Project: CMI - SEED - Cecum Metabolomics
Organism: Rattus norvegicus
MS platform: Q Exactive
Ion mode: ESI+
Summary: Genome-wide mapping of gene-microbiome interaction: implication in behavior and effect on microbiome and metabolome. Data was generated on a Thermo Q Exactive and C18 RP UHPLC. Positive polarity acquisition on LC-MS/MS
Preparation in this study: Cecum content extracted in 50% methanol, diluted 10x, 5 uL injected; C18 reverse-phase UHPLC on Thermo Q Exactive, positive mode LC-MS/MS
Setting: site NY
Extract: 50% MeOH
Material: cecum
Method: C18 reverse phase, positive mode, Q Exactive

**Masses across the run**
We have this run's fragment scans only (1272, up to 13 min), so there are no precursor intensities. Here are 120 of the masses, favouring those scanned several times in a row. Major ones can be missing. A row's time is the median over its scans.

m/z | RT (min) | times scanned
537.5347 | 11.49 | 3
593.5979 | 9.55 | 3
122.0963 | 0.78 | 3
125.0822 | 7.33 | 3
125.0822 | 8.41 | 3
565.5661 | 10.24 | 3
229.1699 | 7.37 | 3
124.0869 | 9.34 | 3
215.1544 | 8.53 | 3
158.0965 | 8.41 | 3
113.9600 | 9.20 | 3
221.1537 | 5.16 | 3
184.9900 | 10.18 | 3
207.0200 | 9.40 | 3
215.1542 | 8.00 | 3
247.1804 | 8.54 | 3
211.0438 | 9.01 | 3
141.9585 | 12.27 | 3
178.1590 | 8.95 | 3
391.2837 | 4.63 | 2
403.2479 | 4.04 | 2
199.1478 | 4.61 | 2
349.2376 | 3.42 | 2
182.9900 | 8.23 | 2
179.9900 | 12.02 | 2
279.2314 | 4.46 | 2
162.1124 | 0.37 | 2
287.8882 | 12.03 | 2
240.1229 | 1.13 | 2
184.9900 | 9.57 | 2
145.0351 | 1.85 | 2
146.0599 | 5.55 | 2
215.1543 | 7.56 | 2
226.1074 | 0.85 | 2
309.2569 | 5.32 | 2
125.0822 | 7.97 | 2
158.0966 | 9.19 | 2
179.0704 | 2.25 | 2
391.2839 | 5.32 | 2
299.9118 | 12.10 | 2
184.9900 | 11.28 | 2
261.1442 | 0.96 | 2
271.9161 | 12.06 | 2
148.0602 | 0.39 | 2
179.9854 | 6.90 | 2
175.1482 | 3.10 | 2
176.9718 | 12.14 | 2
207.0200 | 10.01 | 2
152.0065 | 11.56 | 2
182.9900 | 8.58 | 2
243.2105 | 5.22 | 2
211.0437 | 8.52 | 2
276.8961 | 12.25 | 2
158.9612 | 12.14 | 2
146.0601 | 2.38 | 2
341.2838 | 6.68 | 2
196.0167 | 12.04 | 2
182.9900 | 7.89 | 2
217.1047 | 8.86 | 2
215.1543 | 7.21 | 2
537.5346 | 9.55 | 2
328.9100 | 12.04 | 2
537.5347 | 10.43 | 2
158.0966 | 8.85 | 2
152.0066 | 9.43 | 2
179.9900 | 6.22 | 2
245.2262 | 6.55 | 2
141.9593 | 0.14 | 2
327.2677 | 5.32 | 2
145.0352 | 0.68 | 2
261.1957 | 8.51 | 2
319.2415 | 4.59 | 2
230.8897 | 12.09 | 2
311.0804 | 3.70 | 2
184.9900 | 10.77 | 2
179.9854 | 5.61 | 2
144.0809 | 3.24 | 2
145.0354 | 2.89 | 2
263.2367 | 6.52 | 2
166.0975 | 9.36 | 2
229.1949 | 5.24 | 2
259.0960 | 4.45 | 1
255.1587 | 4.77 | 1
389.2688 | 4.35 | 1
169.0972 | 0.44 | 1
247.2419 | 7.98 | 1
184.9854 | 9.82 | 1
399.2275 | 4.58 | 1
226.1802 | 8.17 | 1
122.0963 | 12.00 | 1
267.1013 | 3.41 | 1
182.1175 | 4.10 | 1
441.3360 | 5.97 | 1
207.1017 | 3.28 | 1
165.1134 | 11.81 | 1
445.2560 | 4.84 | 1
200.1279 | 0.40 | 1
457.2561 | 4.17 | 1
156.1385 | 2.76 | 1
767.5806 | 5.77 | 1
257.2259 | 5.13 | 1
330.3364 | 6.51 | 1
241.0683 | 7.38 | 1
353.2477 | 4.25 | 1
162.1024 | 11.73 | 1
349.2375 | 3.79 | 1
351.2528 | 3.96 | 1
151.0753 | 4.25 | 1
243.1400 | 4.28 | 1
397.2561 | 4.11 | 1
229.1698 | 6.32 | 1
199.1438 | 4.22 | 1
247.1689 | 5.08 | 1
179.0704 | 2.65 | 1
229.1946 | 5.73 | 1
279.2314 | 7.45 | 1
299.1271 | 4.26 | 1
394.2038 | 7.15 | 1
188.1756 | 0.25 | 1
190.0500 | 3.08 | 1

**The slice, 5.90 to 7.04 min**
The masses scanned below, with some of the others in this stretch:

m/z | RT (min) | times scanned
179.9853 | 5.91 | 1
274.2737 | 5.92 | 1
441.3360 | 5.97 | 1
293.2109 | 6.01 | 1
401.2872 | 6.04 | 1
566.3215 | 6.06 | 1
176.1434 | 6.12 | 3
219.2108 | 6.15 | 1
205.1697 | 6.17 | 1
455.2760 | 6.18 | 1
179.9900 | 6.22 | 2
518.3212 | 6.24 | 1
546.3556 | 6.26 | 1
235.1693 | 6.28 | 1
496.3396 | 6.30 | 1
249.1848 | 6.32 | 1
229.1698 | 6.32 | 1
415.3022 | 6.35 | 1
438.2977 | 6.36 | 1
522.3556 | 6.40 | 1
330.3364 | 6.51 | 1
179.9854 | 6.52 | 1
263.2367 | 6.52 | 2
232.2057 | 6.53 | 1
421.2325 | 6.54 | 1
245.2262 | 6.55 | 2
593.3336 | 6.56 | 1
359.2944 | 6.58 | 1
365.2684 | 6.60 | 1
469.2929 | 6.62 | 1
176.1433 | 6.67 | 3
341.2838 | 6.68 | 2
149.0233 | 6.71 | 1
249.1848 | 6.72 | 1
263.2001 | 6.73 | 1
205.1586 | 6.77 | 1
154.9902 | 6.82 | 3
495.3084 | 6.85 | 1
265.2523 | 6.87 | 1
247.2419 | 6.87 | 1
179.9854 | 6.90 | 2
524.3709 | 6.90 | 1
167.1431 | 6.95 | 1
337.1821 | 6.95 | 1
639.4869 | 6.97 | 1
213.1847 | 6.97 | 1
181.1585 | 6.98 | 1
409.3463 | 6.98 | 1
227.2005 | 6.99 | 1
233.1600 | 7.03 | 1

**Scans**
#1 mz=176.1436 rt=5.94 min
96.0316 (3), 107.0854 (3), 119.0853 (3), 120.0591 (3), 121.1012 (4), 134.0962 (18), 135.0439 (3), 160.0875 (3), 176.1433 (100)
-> The ion is C12H18N+.
Annotated peaks: m/z 176.1433 C12H18N+ precursor; m/z 134.0962 C9H12N+ loss of C3H6; m/z 121.1012 C9H13+ loss of C3H5N; m/z 119.0853 C9H11+ loss of C3H7N; m/z 107.0854 C8H11+ loss of C4H7N

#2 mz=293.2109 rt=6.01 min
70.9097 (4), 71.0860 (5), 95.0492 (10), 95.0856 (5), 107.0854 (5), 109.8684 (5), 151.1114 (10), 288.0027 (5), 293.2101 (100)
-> The ion is C18H29O3+.
Possible structures for C18H28O3 [M+H]+ (probability): Mueggelone, CCC=CCC1OC1C=CC1CCCCCCCC(=O)O1 (0.16); 12-phenoxydodecanoic acid, O=C(O)CCCCCCCCCCCOc1ccccc1 (0.03); something else (0.81)
Annotated peaks: m/z 293.2101 C18H29O3+ precursor; m/z 151.1114 C10H15O+ loss of C8H14O2; m/z 107.0854 C8H11+ loss of C10H18O3; m/z 95.0856 C7H11+ loss of C11H18O3; m/z 95.0492 C6H7O+ loss of C12H22O2; m/z 71.0860 C5H11+

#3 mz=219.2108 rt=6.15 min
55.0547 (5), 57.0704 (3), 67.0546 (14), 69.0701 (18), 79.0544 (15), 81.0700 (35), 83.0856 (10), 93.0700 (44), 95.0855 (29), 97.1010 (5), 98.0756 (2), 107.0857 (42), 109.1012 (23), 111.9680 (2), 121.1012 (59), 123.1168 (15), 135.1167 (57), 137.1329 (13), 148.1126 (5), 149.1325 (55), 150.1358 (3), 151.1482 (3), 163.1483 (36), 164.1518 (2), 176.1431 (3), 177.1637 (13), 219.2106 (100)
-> The ion is C16H27+.
Annotated peaks: m/z 219.2106 C16H27+ precursor; m/z 177.1637 C13H21+ loss of C3H6; m/z 163.1483 C12H19+ loss of C4H8; m/z 151.1482 C11H19+ loss of C5H8; m/z 149.1325 C11H17+ loss of C5H10; m/z 137.1329 C10H17+ loss of C6H10; m/z 135.1167 C10H15+ loss of C6H12; m/z 123.1168 C9H15+ loss of C7H12; m/z 121.1012 C9H13+ loss of C7H14; m/z 109.1012 C8H13+ loss of C8H14; m/z 107.0857 C8H11+ loss of C8H16; m/z 97.1010 C7H13+ loss of C9H14; m/z 95.0855 C7H11+ loss of C9H16; m/z 93.0700 C7H9+ loss of C9H18; m/z 83.0856 C6H11+ loss of C10H16; m/z 81.0700 C6H9+ loss of C10H18; m/z 79.0544 C6H7+ loss of C10H20; m/z 69.0701 C5H9+ loss of C11H18; m/z 67.0546 C5H7+ loss of C11H20; m/z 57.0704 C4H9+ loss of C12H18; m/z 55.0547 C4H7+ loss of C12H20

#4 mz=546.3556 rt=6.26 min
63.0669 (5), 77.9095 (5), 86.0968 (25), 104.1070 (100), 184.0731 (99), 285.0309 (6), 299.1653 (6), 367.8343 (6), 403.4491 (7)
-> [M+H]+ of LPC 20:3, C28H52NO7P (rule-based lipid annotation).
Annotated peaks: m/z 184.0731 C5H15NO4P+; m/z 104.1070 C5H14NO+; m/z 86.0968 C5H12N+

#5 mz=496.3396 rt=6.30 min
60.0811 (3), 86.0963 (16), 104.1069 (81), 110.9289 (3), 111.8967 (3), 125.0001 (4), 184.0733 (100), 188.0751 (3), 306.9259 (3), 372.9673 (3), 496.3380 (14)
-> Fragments are those of a lysophosphatidylcholine. Mass fits LPC 16:0, C24H50NO7P, as [M+H]+. Branching and the place of the chain on the backbone are not determined.
Annotated peaks: m/z 496.3380 C24H51NO7P+ precursor; m/z 184.0733 C5H15NO4P+; m/z 104.1069 C5H14NO+; m/z 86.0963 C5H12N+

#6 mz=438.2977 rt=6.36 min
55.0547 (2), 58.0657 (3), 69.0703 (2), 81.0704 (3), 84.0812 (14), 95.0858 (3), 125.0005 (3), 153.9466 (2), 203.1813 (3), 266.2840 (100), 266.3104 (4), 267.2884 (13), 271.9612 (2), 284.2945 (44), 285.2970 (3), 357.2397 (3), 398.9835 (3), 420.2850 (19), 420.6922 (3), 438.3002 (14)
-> Tentative: LPE O-16:1 (C21H44NO6P, [M+H]+). Compound class: ether lysophosphatidylethanolamine.
Annotated peaks: m/z 438.3002 C21H45NO6P+ precursor; m/z 284.2945 C18H38NO+ loss of C3H7O5P; m/z 266.2840 C18H36N+ loss of C3H9O6P; m/z 95.0858 C7H11+; m/z 84.0812 C5H10N+; m/z 81.0704 C6H9+

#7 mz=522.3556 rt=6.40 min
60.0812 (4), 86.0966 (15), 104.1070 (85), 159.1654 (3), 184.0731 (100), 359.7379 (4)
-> Level 3: LPC 18:1 | C26H52NO7P | [M+H]+.
Annotated peaks: m/z 184.0731 C5H15NO4P+; m/z 104.1070 C5H14NO+; m/z 86.0966 C5H12N+

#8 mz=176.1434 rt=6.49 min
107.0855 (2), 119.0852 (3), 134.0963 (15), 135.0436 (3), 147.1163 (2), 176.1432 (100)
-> The ion is C12H18N+.
Annotated peaks: m/z 176.1432 C12H18N+ precursor; m/z 147.1163 C11H15+ loss of CH3N; m/z 134.0963 C9H12N+ loss of C3H6; m/z 119.0852 C9H11+ loss of C3H7N; m/z 107.0855 C8H11+ loss of C4H7N

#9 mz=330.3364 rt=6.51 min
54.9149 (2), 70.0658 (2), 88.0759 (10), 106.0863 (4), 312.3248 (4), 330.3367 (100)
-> The ion is C20H44NO2+.
Possible structures for C20H43NO2 [M+H]+ (probability): 2-[hexadecyl(2-hydroxyethyl)amino]ethanol, CCCCCCCCCCCCCCCCN(CCO)CCO (0.33); something else (0.67)
Annotated peaks: m/z 330.3367 C20H44NO2+ precursor; m/z 312.3248 C20H42NO+ loss of H2O; m/z 106.0863 C4H12NO2+; m/z 88.0759 C4H10NO+; m/z 70.0658 C4H8N+

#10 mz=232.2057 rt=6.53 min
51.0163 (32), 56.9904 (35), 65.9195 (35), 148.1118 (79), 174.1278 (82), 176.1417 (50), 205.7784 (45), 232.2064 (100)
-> Tentative composition C16H26N+.

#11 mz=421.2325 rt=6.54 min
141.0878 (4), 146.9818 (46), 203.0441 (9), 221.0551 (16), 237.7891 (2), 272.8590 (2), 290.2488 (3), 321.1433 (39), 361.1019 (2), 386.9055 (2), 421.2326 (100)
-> Likely formula C18H39O7P ([M+Na]+, ion C18H39NaO7P+). Class: Organic phosphoric acids and derivatives.
Possible structures for C18H39O7P [M+Na]+ (probability): Tri(butoxyethyl)phosphate, CCCCOCCOP(=O)(OCCOCCCC)OCCOCCCC (0.17); something else (0.83)
Annotated peaks: m/z 421.2326 C18H39NaO7P+ precursor; m/z 321.1433 C12H27NaO6P+ loss of C6H12O; m/z 221.0551 C6H15NaO5P+; m/z 203.0441 C6H13NaO4P+; m/z 146.9818 C2H5NaO4P+; m/z 141.0878 C6H14NaO2+

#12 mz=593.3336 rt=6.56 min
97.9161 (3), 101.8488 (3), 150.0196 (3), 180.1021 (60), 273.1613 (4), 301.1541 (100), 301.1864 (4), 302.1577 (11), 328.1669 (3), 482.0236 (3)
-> Likely formula C33H44N4O6 ([M+H]+, ion C33H45N4O6+). Class: Tetrapyrroles and derivatives.
Annotated peaks: m/z 301.1864 C13H25N4O4+; m/z 301.1541 C17H21N2O3+; m/z 180.1021 C10H14NO2+

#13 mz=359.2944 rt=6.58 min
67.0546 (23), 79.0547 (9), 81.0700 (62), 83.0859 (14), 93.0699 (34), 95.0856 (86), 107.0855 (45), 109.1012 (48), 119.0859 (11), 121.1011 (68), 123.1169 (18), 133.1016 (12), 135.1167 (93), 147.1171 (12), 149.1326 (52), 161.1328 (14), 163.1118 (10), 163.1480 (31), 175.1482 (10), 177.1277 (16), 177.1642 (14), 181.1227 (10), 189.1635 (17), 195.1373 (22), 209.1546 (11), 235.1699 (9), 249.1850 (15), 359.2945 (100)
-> Lithocholic acid, C24H40O3, [M+H-H2O]+, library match (level 2). SMILES C1(C(C)CCC(=O)O)CCC2C3CCC4CC(O)CCC4(C)C3CCC12C. Class: Lipids and lipid-like molecules > Steroids and steroid derivatives.
Annotated peaks: m/z 359.2945 C24H39O2+ precursor; m/z 249.1850 C16H25O2+ loss of C8H14; m/z 235.1699 C15H23O2+ loss of C9H16; m/z 195.1373 C12H19O2+ loss of C12H20; m/z 189.1635 C14H21+ loss of C10H18O2; m/z 181.1227 C11H17O2+ loss of C13H22; m/z 177.1642 C13H21+ loss of C11H18O2; m/z 177.1277 C12H17O+ loss of C12H22O; m/z 175.1482 C13H19+ loss of C11H20O2; m/z 163.1480 C12H19+ loss of C12H20O2; m/z 163.1118 C11H15O+ loss of C13H24O; m/z 161.1328 C12H17+ loss of C12H22O2; m/z 149.1326 C11H17+; m/z 147.1171 C11H15+; m/z 135.1167 C10H15+; m/z 133.1016 C10H13+; m/z 123.1169 C9H15+; m/z 121.1011 C9H13+; m/z 119.0859 C9H11+; m/z 109.1012 C8H13+; m/z 107.0855 C8H11+; m/z 95.0856 C7H11+; m/z 93.0699 C7H9+; m/z 83.0859 C6H11+; m/z 81.0700 C6H9+; m/z 79.0547 C6H7+; m/z 67.0546 C5H7+

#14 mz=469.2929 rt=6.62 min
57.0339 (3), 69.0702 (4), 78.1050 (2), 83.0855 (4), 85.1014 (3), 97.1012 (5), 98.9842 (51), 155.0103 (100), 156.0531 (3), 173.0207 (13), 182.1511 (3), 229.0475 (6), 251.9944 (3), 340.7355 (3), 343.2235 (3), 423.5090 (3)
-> [M+H]+ of LPG O-16:1, C22H45O8P.
Annotated peaks: m/z 229.0475 C6H14O7P+; m/z 173.0207 C3H10O6P+; m/z 155.0103 C3H8O5P+; m/z 98.9842 H4O4P+; m/z 97.1012 C7H13+; m/z 83.0855 C6H11+

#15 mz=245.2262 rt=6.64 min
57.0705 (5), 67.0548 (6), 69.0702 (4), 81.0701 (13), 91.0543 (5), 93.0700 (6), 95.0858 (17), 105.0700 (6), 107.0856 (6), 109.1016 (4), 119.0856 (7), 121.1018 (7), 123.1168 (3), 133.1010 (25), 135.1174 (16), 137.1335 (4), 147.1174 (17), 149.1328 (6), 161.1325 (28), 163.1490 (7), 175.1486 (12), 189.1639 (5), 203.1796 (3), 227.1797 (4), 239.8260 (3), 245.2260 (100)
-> The ion is C18H29+.
Annotated peaks: m/z 245.2260 C18H29+ precursor; m/z 203.1796 C15H23+ loss of C3H6; m/z 189.1639 C14H21+ loss of C4H8; m/z 175.1486 C13H19+ loss of C5H10; m/z 163.1490 C12H19+ loss of C6H10; m/z 161.1325 C12H17+ loss of C6H12; m/z 149.1328 C11H17+ loss of C7H12; m/z 147.1174 C11H15+ loss of C7H14; m/z 135.1174 C10H15+ loss of C8H14; m/z 133.1010 C10H13+ loss of C8H16; m/z 123.1168 C9H15+ loss of C9H14; m/z 121.1018 C9H13+ loss of C9H16; m/z 119.0856 C9H11+ loss of C9H18; m/z 109.1016 C8H13+ loss of C10H16; m/z 107.0856 C8H11+ loss of C10H18; m/z 105.0700 C8H9+ loss of C10H20; m/z 95.0858 C7H11+ loss of C11H18; m/z 93.0700 C7H9+ loss of C11H20; m/z 91.0543 C7H7+ loss of C11H22; m/z 81.0701 C6H9+ loss of C12H20; m/z 69.0702 C5H9+ loss of C13H20; m/z 67.0548 C5H7+ loss of C13H22; m/z 57.0705 C4H9+ loss of C14H20

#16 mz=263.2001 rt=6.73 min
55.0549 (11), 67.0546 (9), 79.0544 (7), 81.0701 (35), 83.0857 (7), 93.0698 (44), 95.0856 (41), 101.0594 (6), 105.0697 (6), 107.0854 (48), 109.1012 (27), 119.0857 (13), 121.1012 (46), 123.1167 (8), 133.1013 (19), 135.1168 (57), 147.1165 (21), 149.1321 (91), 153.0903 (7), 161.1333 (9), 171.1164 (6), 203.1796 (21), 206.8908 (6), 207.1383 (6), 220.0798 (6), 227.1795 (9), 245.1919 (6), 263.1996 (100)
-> The ion is C17H27O2+.
Annotated peaks: m/z 263.1996 C17H27O2+ precursor; m/z 227.1795 C17H23+ loss of 2 H2O; m/z 207.1383 C13H19O2+ loss of C4H8; m/z 203.1796 C15H23+ loss of C2H4O2; m/z 161.1333 C12H17+ loss of C5H10O2; m/z 153.0903 C9H13O2+ loss of C8H14; m/z 149.1321 C11H17+ loss of C6H10O2; m/z 147.1165 C11H15+ loss of C6H12O2; m/z 135.1168 C10H15+ loss of C7H12O2; m/z 133.1013 C10H13+ loss of C7H14O2; m/z 123.1167 C9H15+ loss of C8H12O2; m/z 121.1012 C9H13+ loss of C8H14O2; m/z 119.0857 C9H11+ loss of C8H16O2; m/z 109.1012 C8H13+ loss of C9H14O2; m/z 107.0854 C8H11+ loss of C9H16O2; m/z 105.0697 C8H9+ loss of C9H18O2; m/z 101.0594 C5H9O2+ loss of C12H18; m/z 95.0856 C7H11+ loss of C10H16O2; m/z 93.0698 C7H9+ loss of C10H18O2; m/z 83.0857 C6H11+ loss of C11H16O2; m/z 81.0701 C6H9+ loss of C11H18O2; m/z 79.0544 C6H7+ loss of C11H20O2; m/z 67.0546 C5H7+ loss of C12H20O2; m/z 55.0549 C4H7+

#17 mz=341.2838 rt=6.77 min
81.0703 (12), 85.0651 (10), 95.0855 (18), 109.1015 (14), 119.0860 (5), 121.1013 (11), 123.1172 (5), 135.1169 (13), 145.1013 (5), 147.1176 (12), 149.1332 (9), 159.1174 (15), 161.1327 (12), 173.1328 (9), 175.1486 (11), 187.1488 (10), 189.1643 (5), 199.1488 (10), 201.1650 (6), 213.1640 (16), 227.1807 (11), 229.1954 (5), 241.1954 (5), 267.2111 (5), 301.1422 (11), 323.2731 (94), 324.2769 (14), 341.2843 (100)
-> The ion is C24H37O+. Class: Steroids and steroid derivatives.
Possible structures (probability): CC(CCC=O)C1CCC2C3CCC4CC(O)CCC4(C)C3=CCC12C as [M+H-H2O]+ (0.04); CC(=O)CCCC1CCC2C3CC=C4CC(O)CCC4(C)C3CCC12C as [M+H-H2O]+ (0.03); Lithocholic acid, CC(CCC(=O)O)C1CCC2C3CCC4CC(O)CCC4(C)C3CCC12C as [M+H-2H2O]+ (0.03); something else (0.90)
Annotated peaks: m/z 341.2843 C24H37O+ precursor; m/z 323.2731 C24H35+ loss of H2O; m/z 267.2111 C20H27+ loss of C4H10O; m/z 241.1954 C18H25+ loss of C6H12O; m/z 229.1954 C17H25+ loss of C7H12O; m/z 213.1640 C16H21+ loss of C8H16O; m/z 199.1488 C15H19+ loss of C9H18O; m/z 189.1643 C14H21+ loss of C10H16O; m/z 187.1488 C14H19+ loss of C10H18O; m/z 175.1486 C13H19+ loss of C11H18O; m/z 173.1328 C13H17+ loss of C11H20O; m/z 161.1327 C12H17+ loss of C12H20O; m/z 159.1174 C12H15+ loss of C12H22O; m/z 149.1332 C11H17+ loss of C13H20O; m/z 147.1176 C11H15+ loss of C13H22O; m/z 145.1013 C11H13+ loss of C13H24O; m/z 135.1169 C10H15+; m/z 123.1172 C9H15+; m/z 121.1013 C9H13+; m/z 119.0860 C9H11+; m/z 109.1015 C8H13+; m/z 95.0855 C7H11+; m/z 85.0651 C5H9O+; m/z 81.0703 C6H9+

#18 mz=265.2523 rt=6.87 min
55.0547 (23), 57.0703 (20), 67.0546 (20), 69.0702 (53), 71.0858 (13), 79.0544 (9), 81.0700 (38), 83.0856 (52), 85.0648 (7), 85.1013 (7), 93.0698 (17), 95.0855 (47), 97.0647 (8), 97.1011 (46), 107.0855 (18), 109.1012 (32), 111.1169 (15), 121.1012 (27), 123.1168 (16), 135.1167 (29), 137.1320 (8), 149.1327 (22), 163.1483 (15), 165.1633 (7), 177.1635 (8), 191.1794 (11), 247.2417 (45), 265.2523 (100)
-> C18H34O2, seen as [M+H-H2O]+: FA 18:1. Belongs to fatty acid.
Annotated peaks: m/z 265.2523 C18H33O+ precursor; m/z 247.2417 C18H31+ loss of H2O; m/z 191.1794 C14H23+ loss of C4H10O; m/z 177.1635 C13H21+ loss of C5H12O; m/z 165.1633 C12H21+ loss of C6H12O; m/z 163.1483 C12H19+ loss of C6H14O; m/z 149.1327 C11H17+ loss of C7H16O; m/z 137.1320 C10H17+ loss of C8H16O; m/z 135.1167 C10H15+ loss of C8H18O; m/z 123.1168 C9H15+ loss of C9H18O; m/z 121.1012 C9H13+ loss of C9H20O; m/z 111.1169 C8H15+ loss of C10H18O; m/z 109.1012 C8H13+ loss of C10H20O; m/z 107.0855 C8H11+ loss of C10H22O; m/z 97.1011 C7H13+ loss of C11H20O; m/z 97.0647 C6H9O+ loss of C12H24; m/z 95.0855 C7H11+ loss of C11H22O; m/z 93.0698 C7H9+ loss of C11H24O; m/z 85.1013 C6H13+ loss of C12H20O; m/z 85.0648 C5H9O+ loss of C13H24; m/z 83.0856 C6H11+ loss of C12H22O; m/z 81.0700 C6H9+ loss of C12H24O; m/z 79.0544 C6H7+ loss of C12H26O; m/z 71.0858 C5H11+ loss of C13H22O; m/z 69.0702 C5H9+ loss of C13H24O; m/z 67.0546 C5H7+ loss of C13H26O; m/z 57.0703 C4H9+; m/z 55.0547 C4H7+

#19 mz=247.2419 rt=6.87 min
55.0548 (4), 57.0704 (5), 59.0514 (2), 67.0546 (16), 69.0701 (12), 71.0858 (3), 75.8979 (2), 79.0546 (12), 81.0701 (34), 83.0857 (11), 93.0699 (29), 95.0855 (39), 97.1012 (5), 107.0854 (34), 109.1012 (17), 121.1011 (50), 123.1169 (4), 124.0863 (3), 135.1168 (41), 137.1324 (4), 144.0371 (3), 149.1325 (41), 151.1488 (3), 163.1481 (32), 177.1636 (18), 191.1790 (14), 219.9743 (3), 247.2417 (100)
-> Comes out with scan 18, and together they fit one molecule, C18H34O2, as [M+H-H2O]+ there and [M+H-2H2O]+ here. So this ion is probably C18H31+.
Annotated peaks: m/z 247.2417 C18H31+ precursor; m/z 191.1790 C14H23+ loss of C4H8; m/z 177.1636 C13H21+ loss of C5H10; m/z 163.1481 C12H19+ loss of C6H12; m/z 151.1488 C11H19+ loss of C7H12; m/z 149.1325 C11H17+ loss of C7H14; m/z 137.1324 C10H17+ loss of C8H14; m/z 135.1168 C10H15+ loss of C8H16; m/z 123.1169 C9H15+ loss of C9H16; m/z 121.1011 C9H13+ loss of C9H18; m/z 109.1012 C8H13+ loss of C10H18; m/z 107.0854 C8H11+ loss of C10H20; m/z 97.1012 C7H13+ loss of C11H18; m/z 95.0855 C7H11+ loss of C11H20; m/z 93.0699 C7H9+ loss of C11H22; m/z 83.0857 C6H11+ loss of C12H20; m/z 81.0701 C6H9+ loss of C12H22; m/z 79.0546 C6H7+ loss of C12H24; m/z 71.0858 C5H11+ loss of C13H20; m/z 69.0701 C5H9+ loss of C13H22; m/z 67.0546 C5H7+ loss of C13H24; m/z 57.0704 C4H9+ loss of C14H22; m/z 55.0548 C4H7+ loss of C14H24

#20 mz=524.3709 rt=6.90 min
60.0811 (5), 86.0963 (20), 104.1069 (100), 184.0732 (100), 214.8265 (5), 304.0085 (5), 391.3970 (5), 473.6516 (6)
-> Lipid: LPC 18:0 (C26H54NO7P, [M+H]+).
Annotated peaks: m/z 184.0732 C5H15NO4P+; m/z 104.1069 C5H14NO+; m/z 86.0963 C5H12N+; m/z 60.0811 C3H10N+

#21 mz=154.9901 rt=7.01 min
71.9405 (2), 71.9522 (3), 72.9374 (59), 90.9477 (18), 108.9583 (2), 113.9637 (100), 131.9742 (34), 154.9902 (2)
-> Likely inorganic or metal-containing ion.

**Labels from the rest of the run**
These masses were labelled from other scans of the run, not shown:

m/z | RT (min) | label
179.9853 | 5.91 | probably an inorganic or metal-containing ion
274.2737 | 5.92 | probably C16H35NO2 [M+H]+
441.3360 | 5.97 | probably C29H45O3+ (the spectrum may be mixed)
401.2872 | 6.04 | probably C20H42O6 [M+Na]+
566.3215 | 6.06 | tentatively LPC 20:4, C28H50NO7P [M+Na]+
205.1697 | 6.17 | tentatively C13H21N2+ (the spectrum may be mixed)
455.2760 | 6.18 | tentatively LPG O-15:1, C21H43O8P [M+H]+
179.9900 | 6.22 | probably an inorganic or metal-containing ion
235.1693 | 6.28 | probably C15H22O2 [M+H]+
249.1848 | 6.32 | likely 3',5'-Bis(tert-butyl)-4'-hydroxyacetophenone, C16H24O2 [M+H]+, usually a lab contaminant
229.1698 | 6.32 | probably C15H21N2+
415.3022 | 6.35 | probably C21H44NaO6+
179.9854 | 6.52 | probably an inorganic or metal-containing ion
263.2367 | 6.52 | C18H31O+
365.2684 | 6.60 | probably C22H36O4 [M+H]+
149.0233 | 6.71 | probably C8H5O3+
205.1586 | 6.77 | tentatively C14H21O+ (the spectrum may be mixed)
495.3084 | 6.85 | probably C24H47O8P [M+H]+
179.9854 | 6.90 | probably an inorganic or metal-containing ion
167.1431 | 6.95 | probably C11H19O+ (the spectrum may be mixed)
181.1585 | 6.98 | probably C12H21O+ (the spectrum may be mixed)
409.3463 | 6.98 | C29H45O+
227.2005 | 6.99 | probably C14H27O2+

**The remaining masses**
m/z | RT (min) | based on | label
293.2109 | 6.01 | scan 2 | C18H29O3+
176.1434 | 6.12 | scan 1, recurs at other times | C12H18N+ (perhaps background, or a peak's tail)
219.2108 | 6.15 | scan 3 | C16H27+
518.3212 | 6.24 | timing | probably [M+Na]+ of the molecule that gives 496.3396 (LPC 16:0)
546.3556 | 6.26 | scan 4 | LPC 20:3, C28H52NO7P [M+H]+
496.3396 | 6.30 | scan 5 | LPC 16:0, C24H50NO7P [M+H]+
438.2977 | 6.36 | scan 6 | tentatively LPE O-16:1 or an isomer, C21H44NO6P [M+H]+
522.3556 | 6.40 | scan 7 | LPC 18:1, C26H52NO7P [M+H]+
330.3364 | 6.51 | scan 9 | C20H44NO2+
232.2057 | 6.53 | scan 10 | tentatively C16H26N+
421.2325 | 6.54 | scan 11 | probably C18H39O7P [M+Na]+
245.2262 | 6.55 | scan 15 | C18H29+
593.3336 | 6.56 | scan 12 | probably C33H44N4O6 [M+H]+
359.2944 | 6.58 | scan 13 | putatively Lithocholic acid, C24H40O3 [M+H-H2O]+
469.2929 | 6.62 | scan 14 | LPG O-16:1, C22H45O8P [M+H]+
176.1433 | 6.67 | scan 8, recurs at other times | C12H18N+ (perhaps background, or a peak's tail)
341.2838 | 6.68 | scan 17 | C24H37O+
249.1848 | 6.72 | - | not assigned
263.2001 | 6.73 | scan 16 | C17H27O2+
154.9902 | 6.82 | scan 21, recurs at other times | probably an inorganic or metal-containing ion (perhaps background, or a peak's tail)
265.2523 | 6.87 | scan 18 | putatively FA 18:1, C18H34O2 [M+H-H2O]+
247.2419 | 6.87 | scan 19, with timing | probably [M+H-2H2O]+ of the molecule that gives 265.2523 (putatively FA 18:1)
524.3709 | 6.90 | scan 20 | LPC 18:0, C26H54NO7P [M+H]+
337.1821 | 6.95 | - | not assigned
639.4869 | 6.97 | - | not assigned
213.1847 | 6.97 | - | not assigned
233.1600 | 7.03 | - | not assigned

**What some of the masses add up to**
- At 6.30 min, 2 masses probably come from one molecule, LPC 16:0 (C24H50NO7P): 496.3396 [M+H]+ and 518.3212 [M+Na]+.
- At 6.87 min, 2 masses probably come from one molecule, putatively FA 18:1 (C18H34O2): 265.2523 [M+H-H2O]+ and 247.2419 [M+H-2H2O]+.